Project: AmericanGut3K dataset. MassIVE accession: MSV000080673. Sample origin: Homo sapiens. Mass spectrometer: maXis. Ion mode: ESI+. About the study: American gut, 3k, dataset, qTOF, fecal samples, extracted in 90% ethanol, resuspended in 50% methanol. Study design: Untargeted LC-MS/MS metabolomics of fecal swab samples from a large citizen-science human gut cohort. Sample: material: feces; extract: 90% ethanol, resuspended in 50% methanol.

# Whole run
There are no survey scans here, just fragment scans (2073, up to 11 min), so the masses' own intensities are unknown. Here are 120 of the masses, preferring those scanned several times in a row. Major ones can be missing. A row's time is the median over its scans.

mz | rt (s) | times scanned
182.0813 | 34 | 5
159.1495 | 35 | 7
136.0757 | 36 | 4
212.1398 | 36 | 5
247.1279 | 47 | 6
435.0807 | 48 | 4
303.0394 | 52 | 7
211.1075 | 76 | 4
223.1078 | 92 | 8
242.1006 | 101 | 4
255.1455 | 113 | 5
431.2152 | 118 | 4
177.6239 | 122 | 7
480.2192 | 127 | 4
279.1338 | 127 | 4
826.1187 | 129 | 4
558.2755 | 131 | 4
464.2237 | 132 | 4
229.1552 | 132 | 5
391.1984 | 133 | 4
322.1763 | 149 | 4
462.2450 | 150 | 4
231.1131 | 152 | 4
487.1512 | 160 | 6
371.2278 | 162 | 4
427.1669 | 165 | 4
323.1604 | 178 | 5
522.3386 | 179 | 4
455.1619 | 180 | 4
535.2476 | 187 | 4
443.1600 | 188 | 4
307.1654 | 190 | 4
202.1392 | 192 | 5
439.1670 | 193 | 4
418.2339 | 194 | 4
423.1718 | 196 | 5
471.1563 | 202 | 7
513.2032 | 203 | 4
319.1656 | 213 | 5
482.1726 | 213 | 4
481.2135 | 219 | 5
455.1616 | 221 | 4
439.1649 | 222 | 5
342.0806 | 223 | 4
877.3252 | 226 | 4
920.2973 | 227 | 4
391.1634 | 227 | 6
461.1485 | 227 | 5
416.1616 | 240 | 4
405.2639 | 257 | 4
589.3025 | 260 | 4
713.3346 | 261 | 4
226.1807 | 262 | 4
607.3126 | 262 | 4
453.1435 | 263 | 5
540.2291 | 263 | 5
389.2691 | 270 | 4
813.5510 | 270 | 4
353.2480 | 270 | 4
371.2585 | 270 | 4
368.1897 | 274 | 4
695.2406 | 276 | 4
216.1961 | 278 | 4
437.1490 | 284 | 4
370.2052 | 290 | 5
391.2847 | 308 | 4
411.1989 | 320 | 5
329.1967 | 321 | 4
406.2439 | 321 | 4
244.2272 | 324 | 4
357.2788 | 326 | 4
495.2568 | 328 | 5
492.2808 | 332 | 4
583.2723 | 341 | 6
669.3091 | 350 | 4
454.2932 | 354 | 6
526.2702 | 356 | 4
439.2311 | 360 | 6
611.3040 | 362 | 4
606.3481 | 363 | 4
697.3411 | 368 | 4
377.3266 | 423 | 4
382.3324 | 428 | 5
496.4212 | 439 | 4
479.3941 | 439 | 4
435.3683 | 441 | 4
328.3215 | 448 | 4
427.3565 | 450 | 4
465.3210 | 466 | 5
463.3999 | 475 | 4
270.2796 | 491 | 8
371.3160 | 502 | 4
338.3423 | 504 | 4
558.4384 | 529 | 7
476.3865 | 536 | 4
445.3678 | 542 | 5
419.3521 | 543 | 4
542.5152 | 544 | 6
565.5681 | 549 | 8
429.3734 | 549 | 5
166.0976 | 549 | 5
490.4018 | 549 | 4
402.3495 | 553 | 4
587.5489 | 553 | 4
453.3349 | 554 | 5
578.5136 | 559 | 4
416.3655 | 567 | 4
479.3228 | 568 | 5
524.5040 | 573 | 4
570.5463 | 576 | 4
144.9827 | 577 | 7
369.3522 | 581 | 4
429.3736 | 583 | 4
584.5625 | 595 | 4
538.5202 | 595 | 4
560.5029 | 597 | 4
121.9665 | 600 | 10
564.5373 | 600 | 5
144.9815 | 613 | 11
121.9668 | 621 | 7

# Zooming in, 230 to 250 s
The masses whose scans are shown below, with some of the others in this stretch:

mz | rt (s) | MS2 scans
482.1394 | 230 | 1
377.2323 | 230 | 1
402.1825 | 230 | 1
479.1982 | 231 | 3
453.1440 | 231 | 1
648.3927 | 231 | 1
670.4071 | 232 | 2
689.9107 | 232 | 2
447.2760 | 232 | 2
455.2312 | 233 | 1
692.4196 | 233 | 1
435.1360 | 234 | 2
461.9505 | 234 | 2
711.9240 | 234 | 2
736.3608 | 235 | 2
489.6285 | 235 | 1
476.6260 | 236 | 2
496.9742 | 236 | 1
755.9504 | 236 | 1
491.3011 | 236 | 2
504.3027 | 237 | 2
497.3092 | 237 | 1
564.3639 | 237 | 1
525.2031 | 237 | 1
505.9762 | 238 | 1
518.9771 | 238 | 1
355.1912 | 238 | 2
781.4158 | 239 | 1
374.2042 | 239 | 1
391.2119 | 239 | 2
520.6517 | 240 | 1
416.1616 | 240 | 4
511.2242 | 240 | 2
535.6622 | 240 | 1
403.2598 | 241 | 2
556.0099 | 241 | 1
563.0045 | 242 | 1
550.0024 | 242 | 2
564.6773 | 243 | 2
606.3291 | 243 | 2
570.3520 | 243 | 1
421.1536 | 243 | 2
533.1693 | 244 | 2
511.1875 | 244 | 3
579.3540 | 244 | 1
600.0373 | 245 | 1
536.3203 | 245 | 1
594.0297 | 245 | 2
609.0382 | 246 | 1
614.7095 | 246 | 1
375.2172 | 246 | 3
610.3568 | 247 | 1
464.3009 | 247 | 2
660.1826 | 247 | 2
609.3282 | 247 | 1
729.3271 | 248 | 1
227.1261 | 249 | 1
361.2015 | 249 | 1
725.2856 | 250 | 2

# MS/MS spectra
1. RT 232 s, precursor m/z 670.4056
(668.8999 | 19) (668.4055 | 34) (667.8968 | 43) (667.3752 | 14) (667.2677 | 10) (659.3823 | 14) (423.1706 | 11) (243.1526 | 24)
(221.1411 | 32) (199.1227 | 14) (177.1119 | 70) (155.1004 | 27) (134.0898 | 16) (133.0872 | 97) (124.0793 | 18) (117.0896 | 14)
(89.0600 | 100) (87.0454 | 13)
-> Small ions: 89.0600 C4H9O2+. Possible markers: 89.0600 (polyethylene glycol unit).

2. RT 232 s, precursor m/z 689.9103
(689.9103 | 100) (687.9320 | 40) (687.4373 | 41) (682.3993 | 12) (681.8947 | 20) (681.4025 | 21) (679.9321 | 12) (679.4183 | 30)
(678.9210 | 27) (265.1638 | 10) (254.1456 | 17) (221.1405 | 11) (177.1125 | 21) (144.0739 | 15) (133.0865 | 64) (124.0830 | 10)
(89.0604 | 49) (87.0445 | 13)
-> Small ions: 133.0865 C6H13O3+, 89.0604 C4H9O2+, 87.0445 C4H7O2+. Possible markers: 133.0865 (polyethylene glycol unit), 89.0604 (polyethylene glycol unit).

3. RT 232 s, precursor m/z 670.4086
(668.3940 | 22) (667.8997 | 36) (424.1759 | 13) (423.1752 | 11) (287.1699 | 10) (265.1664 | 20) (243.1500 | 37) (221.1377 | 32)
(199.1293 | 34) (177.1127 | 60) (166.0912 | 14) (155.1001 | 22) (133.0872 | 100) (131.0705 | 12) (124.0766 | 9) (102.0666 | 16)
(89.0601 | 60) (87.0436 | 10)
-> Small ions: 131.0705 C6H11O3+, 124.0766 C7H10NO+, 89.0601 C4H9O2+, 87.0436 C4H7O2+. Possible markers: 89.0601 (polyethylene glycol unit).

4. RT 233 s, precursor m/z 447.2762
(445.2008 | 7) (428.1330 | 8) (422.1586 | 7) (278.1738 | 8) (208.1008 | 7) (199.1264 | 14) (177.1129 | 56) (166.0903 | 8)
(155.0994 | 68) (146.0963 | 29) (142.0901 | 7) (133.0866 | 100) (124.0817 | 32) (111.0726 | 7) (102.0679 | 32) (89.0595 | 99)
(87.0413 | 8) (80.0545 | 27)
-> Small ions: 146.0963 C10H12N+, 133.0866 C6H13O3+, 89.0595 C4H9O2+. Possible markers: 133.0866 (polyethylene glycol unit), 89.0595 (polyethylene glycol unit).

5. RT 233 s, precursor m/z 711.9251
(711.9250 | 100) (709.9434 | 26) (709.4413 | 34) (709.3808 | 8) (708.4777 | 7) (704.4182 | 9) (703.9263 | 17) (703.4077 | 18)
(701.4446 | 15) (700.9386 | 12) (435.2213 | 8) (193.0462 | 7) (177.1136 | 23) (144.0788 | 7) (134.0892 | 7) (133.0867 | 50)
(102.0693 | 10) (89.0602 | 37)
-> Small ions: 133.0867 C6H13O3+, 89.0602 C4H9O2+. Possible markers: 133.0867 (polyethylene glycol unit), 89.0602 (polyethylene glycol unit).

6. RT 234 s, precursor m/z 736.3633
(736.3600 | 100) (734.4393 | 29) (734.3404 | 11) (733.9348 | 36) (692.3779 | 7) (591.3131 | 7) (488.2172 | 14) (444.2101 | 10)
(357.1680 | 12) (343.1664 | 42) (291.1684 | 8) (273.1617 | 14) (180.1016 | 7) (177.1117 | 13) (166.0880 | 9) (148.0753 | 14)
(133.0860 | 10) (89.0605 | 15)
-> Small ions: 133.0860 C6H13O3+, 89.0605 C4H9O2+. Possible markers: 133.0860 (polyethylene glycol unit), 89.0605 (polyethylene glycol unit).

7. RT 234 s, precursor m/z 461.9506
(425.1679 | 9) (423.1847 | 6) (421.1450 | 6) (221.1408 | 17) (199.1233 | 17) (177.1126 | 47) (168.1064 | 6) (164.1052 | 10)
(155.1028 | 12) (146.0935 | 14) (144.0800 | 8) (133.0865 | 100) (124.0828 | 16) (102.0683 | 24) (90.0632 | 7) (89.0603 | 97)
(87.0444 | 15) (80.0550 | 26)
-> Small ions: 133.0865 C6H13O3+, 89.0603 C4H9O2+, 87.0444 C4H7O2+. Possible markers: 133.0865 (polyethylene glycol unit), 89.0603 (polyethylene glycol unit).

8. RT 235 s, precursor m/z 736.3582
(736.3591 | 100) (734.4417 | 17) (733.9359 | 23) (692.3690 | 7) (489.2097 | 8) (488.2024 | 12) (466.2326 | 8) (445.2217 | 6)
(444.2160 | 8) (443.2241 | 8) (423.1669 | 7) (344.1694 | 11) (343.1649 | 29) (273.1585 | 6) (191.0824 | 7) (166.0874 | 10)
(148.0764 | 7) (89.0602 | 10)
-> Losses from the precursor: CO2 to 692.3690. Small ions: 89.0602 C4H9O2+. Possible markers: 89.0602 (polyethylene glycol unit).

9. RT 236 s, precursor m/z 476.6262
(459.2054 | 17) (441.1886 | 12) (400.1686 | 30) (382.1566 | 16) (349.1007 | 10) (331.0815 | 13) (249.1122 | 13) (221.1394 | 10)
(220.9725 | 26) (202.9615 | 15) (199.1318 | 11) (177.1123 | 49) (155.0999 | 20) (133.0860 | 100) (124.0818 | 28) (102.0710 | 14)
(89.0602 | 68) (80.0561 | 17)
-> Small ions: 133.0860 C6H13O3+, 89.0602 C4H9O2+. Possible markers: 133.0860 (polyethylene glycol unit), 89.0602 (polyethylene glycol unit).

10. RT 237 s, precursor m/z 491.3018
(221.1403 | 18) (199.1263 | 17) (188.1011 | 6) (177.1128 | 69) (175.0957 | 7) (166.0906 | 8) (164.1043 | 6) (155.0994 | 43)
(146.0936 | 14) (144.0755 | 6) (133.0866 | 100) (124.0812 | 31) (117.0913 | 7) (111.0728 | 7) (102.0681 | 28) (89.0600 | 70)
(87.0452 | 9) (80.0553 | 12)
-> Tentative composition C28H43O7+. A better scan would help confirm this.
Peak formulas, by exact mass: m/z 117.0913 C6H13O2+

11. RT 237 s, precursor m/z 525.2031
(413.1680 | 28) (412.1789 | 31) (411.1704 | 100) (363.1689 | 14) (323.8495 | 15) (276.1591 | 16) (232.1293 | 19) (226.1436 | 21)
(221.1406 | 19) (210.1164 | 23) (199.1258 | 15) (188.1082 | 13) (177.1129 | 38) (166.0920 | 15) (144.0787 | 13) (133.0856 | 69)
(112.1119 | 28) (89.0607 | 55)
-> Small ions: 112.1119 C7H14N+.

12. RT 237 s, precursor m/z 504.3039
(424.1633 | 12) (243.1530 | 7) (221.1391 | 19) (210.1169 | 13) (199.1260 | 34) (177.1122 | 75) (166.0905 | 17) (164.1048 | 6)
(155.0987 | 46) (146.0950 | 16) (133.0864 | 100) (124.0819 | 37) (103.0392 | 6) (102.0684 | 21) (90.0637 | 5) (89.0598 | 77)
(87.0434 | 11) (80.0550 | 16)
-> Tentative composition C21H46NO12+. A better scan would help confirm this.
Peak formulas, by exact mass: m/z 87.0434 C4H7O2+ | m/z 89.0598 C4H9O2+ | m/z 103.0392 C4H7O3+ | m/z 133.0864 C6H13O3+ | m/z 177.1122 C8H17O4+ | m/z 221.1391 C10H21O5+

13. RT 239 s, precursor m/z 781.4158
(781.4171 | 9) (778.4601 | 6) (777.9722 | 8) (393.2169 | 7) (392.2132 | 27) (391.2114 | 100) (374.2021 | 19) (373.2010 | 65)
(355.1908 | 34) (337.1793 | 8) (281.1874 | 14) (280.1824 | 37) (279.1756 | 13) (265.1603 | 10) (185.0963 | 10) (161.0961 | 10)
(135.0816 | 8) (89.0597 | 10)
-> Tentative composition C44H61O12+. This ion alone may not settle the call.
Peak formulas, by exact mass: m/z 161.0961 C11H13O+ | m/z 185.0963 C13H13O+ | m/z 265.1603 C19H21O+ | m/z 279.1756 C20H23O+ | m/z 280.1824 C20H24O+• | m/z 337.1793 C22H25O3+ | m/z 355.1908 C22H27O4+ | m/z 373.2010 C22H29O5+ | m/z 391.2114 C22H31O6+ | m/z 781.4171 precursor

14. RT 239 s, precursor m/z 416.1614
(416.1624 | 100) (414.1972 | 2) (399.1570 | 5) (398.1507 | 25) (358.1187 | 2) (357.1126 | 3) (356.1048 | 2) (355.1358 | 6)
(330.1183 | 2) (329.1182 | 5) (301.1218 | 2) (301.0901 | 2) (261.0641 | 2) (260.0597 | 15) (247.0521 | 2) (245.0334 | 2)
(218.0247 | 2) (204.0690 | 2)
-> Ion C21H23FN3O5+, likely [M+H]+ of C21H22FN3O5; structure open. Likely class: Quinolines and derivatives.
Peak formulas, by exact mass: m/z 247.0521 C12H8FN2O3+ | m/z 260.0597 C13H9FN2O3+• | m/z 329.1182 C19H18FO4+ loss of C2H5N3O | m/z 356.1048 C18H15FN3O4+ loss of C3H8O | m/z 357.1126 C20H18FO5+ loss of CH5N3 | m/z 398.1507 C21H21FN3O4+ loss of H2O | m/z 416.1624 precursor
Possible structures for C21H22FN3O5 [M+H]+ (probability): COc1c(N2CC3CCC(=O)NC3C2)c(F)cc2c(=O)c(C(=O)O)cn(C3CC3)c12, p=49% | something else, p=51%

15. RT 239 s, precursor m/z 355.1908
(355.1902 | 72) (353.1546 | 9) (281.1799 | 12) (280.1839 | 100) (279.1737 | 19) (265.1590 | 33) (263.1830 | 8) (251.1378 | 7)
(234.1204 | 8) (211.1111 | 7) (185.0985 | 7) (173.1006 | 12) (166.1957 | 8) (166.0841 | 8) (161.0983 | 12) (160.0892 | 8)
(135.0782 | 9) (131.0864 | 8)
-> Ion formula C22H27O4+; adduct and structure open. Likely class: Steroids and steroid derivatives.
Peak formulas, by exact mass: m/z 131.0864 C10H11+ | m/z 211.1111 C15H15O+ | m/z 265.1590 C19H21O+ loss of C3H6O3 | m/z 279.1737 C20H23O+ loss of C2H4O3 | m/z 280.1839 C20H24O+• | m/z 355.1902 precursor
Possible structures (probability): Prednylidene, C=C1CC2C3CCC4=CC(=O)C=CC4(C)C3C(O)CC2(C)C1(O)C(=O)CO as [M+H-H2O]+, p=10% | CC1CC2C(C(O)CC3(C)C2CCC3(O)C(=O)C=O)C2(C)C=CC(=O)C=C12 as [M+H-H2O]+, p=7% | CC1CC2C(C(=O)CC3(C)C2CCC3(O)C(=O)CO)C2(C)C=CC(=O)C=C12 as [M+H-H2O]+, p=5% | CC1CC2C(C(O)CC3(C)C2CCC3(O)C(=O)C(O)O)C2(C)C=CC(=O)C=C12 as [M+H-2H2O]+, p=4% | something else, p=74%

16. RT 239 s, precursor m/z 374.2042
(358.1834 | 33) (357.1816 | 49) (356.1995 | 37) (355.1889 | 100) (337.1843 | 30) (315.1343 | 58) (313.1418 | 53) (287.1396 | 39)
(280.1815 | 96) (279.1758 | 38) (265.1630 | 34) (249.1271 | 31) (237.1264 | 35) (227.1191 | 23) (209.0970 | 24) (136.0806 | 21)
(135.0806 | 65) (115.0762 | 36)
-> Small ions: 135.0806 C9H11O+, 115.0762 C6H11O2+.

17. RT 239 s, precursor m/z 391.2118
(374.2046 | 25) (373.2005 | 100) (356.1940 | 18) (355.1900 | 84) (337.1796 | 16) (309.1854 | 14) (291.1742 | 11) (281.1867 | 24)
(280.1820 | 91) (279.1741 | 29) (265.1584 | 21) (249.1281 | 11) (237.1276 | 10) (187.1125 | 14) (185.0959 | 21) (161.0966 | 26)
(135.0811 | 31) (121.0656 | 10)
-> Ion C22H31O6+, likely [M+H]+ of C22H30O6; structure open. Likely class: Steroids and steroid derivatives.
Peak formulas, by exact mass: m/z 121.0656 C8H9O+ | m/z 135.0811 C9H11O+ | m/z 161.0966 C11H13O+ | m/z 185.0959 C13H13O+ | m/z 187.1125 C13H15O+ | m/z 265.1584 C19H21O+ | m/z 279.1741 C20H23O+ | m/z 280.1820 C20H24O+• | m/z 291.1742 C21H23O+ | m/z 309.1854 C21H25O2+ | m/z 337.1796 C22H25O3+ loss of 3 H2O | m/z 355.1900 C22H27O4+ loss of 2 H2O | m/z 373.2005 C22H29O5+ loss of H2O
Possible structures for C22H30O6 [M+H]+ (probability): CC1CC2C(C(O)CC3(C)C2CCC3(O)C(=O)C(O)O)C2(C)C=CC(=O)C=C12, p=20% | CC1(O)CC2C(C(O)CC3(C)C2CCC3(O)C(=O)CO)C2(C)C=CC(=O)C=C12, p=9% | CC1CC2C(C(O)CC3(C)C2CC(O)C3(O)C(=O)CO)C2(C)C=CC(=O)C=C12, p=6% | something else, p=65%

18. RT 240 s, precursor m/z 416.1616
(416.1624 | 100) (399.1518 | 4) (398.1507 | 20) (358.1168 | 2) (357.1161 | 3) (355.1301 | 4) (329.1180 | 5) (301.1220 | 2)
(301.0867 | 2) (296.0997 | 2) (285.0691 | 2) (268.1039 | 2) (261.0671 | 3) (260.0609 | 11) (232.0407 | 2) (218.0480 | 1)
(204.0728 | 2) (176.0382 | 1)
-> Tentative composition C21H23FN3O5+. A better scan would help confirm this.
Peak formulas, by exact mass: m/z 232.0407 C12H7FNO3+ | m/z 329.1180 C19H18FO4+ loss of C2H5N3O | m/z 355.1301 C19H19N2O5+ loss of C2H4FN | m/z 398.1507 C21H21FN3O4+ loss of H2O | m/z 416.1624 precursor
Possible structures for C21H22FN3O5 [M+H]+ (probability): COc1c(N2CC3CCC(=O)NC3C2)c(F)cc2c(=O)c(C(=O)O)cn(C3CC3)c12, p=26% | COc1c(N2CC3CCNC(=O)C3C2)c(F)cc2c(=O)c(C(=O)O)cn(C3CC3)c12, p=3% | something else, p=71%

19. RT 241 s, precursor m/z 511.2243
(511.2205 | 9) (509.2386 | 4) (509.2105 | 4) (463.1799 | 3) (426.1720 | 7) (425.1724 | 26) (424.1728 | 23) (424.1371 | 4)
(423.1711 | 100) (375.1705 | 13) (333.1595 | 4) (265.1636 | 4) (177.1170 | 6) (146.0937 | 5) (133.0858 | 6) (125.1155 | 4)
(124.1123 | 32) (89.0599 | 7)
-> Small ions: 124.1123 C8H14N+, 89.0599 C4H9O2+.

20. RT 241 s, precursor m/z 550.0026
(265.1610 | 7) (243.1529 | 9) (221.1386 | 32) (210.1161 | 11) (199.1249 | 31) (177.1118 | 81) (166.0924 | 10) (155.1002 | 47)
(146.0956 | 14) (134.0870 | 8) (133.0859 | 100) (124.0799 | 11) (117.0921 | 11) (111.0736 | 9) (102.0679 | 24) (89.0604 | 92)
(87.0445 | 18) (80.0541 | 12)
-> Small ions: 89.0604 C4H9O2+, 87.0445 C4H7O2+. Possible markers: 89.0604 (polyethylene glycol unit).

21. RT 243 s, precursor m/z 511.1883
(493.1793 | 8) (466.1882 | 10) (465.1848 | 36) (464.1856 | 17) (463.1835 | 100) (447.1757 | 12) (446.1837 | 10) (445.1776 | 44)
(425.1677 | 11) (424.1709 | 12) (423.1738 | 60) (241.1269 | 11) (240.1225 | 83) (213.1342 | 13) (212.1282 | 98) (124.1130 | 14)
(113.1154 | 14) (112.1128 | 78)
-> Losses from the precursor: CH2O2 to 465.1848. Small ions: 124.1130 C8H14N+, 112.1128 C7H14N+.

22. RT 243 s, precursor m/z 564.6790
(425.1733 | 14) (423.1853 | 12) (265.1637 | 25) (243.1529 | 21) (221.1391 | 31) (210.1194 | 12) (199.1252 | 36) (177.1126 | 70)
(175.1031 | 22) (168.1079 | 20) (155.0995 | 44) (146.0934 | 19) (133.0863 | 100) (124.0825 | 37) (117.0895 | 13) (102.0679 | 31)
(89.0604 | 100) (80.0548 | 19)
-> Small ions: 133.0863 C6H13O3+, 89.0604 C4H9O2+. Possible markers: 133.0863 (polyethylene glycol unit), 89.0604 (polyethylene glycol unit).

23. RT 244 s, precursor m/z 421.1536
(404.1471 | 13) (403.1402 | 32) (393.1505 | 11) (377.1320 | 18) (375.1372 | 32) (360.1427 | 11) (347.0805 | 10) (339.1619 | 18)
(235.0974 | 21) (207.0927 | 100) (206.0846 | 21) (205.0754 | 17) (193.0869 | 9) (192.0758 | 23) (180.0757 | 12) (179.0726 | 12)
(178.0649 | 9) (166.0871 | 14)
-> [M+H]+ of C22H21ClN6O; best candidate, uncertain: Losartan Carboxaldehyde, CCCCc1nc(Cl)c(C=O)n1Cc1ccc(-c2ccccc2-c2nn[nH]n2)cc1. Likely class: Azoles.
Peak formulas, by exact mass: m/z 178.0649 C13H8N+ | m/z 179.0726 C13H9N+• | m/z 180.0757 C6H8N6O+• | m/z 192.0758 C7H8N6O+• | m/z 205.0754 C14H9N2+ | m/z 206.0846 C14H10N2+• | m/z 207.0927 C14H11N2+ | m/z 235.0974 C14H11N4+ | m/z 339.1619 C22H19N4+ loss of H3ClN2O | m/z 347.0805 C18H12ClN6+ loss of C4H10O
Possible structures for C22H21ClN6O [M+H]+ (probability): Losartan Carboxaldehyde, CCCCc1nc(Cl)c(C=O)n1Cc1ccc(-c2ccccc2-c2nn[nH]n2)cc1, p=58% | something else, p=42%

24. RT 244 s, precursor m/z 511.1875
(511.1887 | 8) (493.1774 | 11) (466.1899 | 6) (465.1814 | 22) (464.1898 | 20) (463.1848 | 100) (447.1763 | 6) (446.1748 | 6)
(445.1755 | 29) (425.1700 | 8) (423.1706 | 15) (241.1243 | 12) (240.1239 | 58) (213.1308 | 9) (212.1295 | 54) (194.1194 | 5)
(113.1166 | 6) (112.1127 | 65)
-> Formula candidates: C25H32N2NaO6S+, score 0.14. Losses from the precursor: H2O to 493.1774, CH2O2 to 465.1814, CH4S to 463.1848. Small ions: 112.1127 C7H14N+.

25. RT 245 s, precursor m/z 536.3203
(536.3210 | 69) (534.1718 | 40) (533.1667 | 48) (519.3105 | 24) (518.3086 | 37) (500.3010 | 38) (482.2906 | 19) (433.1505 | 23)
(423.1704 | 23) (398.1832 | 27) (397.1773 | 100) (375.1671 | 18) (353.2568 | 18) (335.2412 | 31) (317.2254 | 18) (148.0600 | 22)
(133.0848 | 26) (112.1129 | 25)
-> Losses from the precursor: H2O to 518.3086, 2 H2O to 500.3010, 3 H2O to 482.2906. Small ions: 112.1129 C7H14N+.

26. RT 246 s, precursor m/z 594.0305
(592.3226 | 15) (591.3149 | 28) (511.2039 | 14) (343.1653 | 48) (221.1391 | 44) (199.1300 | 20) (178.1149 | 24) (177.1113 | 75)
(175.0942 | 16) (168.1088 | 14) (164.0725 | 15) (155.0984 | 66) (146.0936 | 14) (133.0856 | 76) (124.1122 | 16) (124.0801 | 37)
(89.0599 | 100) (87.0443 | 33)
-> Small ions: 124.1122 C8H14N+, 89.0599 C4H9O2+, 87.0443 C4H7O2+. Possible markers: 89.0599 (polyethylene glycol unit).

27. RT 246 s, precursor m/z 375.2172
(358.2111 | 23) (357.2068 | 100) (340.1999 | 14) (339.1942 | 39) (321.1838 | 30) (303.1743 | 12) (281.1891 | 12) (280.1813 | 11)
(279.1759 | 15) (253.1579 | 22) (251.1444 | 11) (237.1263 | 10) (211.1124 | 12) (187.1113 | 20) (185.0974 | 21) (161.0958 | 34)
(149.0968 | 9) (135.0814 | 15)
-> [M+H]+ of C22H30O5; probably methylprednisolone, CC1CC2C(C(O)CC3(C)C2CCC3(O)C(=O)CO)C2(C)C=CC(=O)C=C12 or a near isomer. Likely class: Steroids and steroid derivatives.
Peak formulas, by exact mass: m/z 135.0814 C9H11O+ | m/z 149.0968 C10H13O+ | m/z 161.0958 C11H13O+ | m/z 187.1113 C13H15O+ | m/z 211.1124 C15H15O+ | m/z 253.1579 C18H21O+ | m/z 279.1759 C20H23O+ | m/z 280.1813 C20H24O+• | m/z 281.1891 C20H25O+ loss of C2H6O4 | m/z 303.1743 C22H23O+ | m/z 321.1838 C22H25O2+ loss of 3 H2O | m/z 339.1942 C22H27O3+ loss of 2 H2O | m/z 357.2068 C22H29O4+ loss of H2O
Possible structures for C22H30O5 [M+H]+ (probability): methylprednisolone, CC1CC2C(C(O)CC3(C)C2CCC3(O)C(=O)CO)C2(C)C=CC(=O)C=C12, p=46% | C=C1CC2(C)C(=CC1=O)CCC1C2C(O)CC2(C)C1CCC2(O)C(=O)CO, p=13% | CC1=CC(=O)C=C2CCC3C(C(O)CC4(C)C3CCC4(O)C(=O)CO)C12C, p=12% | something else, p=29%

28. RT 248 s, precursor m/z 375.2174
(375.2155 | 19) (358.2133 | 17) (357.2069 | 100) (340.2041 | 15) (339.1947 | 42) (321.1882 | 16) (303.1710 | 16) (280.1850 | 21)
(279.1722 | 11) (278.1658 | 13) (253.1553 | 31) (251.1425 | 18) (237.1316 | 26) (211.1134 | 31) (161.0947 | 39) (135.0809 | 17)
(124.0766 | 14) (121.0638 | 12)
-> [M+H]+ of C22H30O5; best candidate, uncertain: methylprednisolone, CC1CC2C(C(O)CC3(C)C2CCC3(O)C(=O)CO)C2(C)C=CC(=O)C=C12.

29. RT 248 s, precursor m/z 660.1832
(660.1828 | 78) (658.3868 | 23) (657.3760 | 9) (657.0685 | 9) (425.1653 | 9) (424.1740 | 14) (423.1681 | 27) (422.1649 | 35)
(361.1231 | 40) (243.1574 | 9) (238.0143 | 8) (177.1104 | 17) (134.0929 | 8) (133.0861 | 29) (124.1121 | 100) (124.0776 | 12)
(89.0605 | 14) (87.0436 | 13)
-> Small ions: 133.0861 C6H13O3+, 124.1121 C8H14N+, 89.0605 C4H9O2+, 87.0436 C4H7O2+. Possible markers: 133.0861 (polyethylene glycol unit).

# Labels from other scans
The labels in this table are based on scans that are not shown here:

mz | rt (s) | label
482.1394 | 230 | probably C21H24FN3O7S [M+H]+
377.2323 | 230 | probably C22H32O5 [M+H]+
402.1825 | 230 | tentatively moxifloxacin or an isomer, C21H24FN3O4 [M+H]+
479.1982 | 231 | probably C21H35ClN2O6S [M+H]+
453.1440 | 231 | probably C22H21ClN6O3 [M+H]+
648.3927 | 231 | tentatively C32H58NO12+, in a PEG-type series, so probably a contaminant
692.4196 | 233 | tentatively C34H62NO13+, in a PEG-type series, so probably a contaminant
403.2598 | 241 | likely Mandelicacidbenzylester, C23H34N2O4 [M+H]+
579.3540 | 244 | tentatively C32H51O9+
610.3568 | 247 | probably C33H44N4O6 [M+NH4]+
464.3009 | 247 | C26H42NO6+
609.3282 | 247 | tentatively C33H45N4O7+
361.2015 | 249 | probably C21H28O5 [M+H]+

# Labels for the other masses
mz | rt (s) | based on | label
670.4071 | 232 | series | likely an ethoxylated polymer, in a series with steps of C2H4O
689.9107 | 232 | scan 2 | no label
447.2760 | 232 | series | likely an ethoxylated polymer, in a series with steps of C2H4O
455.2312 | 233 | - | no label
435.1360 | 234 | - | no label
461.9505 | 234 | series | likely an ethoxylated polymer, in a series with steps of C2H4O
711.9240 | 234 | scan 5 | no label
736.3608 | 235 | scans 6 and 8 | no label
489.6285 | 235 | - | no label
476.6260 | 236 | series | likely an ethoxylated polymer, in a series with steps of C2H4O
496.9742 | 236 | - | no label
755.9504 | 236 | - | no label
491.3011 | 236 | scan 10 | tentatively C28H43O7+, in a PEG-type series, so probably a contaminant
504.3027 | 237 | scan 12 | tentatively C21H46NO12+
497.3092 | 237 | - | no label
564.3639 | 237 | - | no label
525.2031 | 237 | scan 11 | no label
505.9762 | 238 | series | likely an ethoxylated polymer, in a series with steps of C2H4O
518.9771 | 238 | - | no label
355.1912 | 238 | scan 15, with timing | probably [M+H-2H2O]+ of the molecule that gives 391.2119 (C22H30O6)
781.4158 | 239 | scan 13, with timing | probably [2M+H]+ of the molecule that gives 391.2119 (C22H30O6)
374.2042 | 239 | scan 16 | no label
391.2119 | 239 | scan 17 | probably C22H30O6 [M+H]+
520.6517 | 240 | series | likely an ethoxylated polymer, in a series with steps of C2H4O
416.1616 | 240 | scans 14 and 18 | probably C21H22FN3O5 [M+H]+
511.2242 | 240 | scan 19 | no label
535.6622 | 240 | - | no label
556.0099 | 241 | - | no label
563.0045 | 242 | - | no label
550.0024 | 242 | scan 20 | no label
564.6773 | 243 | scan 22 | no label
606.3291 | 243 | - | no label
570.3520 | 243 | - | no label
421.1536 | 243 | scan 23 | tentatively Losartan Carboxaldehyde, C22H21ClN6O [M+H]+
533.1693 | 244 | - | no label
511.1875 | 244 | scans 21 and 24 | no label
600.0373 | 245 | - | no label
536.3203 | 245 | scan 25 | no label
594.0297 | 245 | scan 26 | no label
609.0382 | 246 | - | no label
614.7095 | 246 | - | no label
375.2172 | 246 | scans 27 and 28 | likely methylprednisolone or an isomer, C22H30O5 [M+H]+
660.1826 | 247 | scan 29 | no label
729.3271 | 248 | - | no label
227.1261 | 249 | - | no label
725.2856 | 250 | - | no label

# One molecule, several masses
- At 239 s, 3 masses probably come from one molecule, C22H30O6: 391.2119 [M+H]+, 355.1912 [M+H-2H2O]+ and 781.4158 [2M+H]+.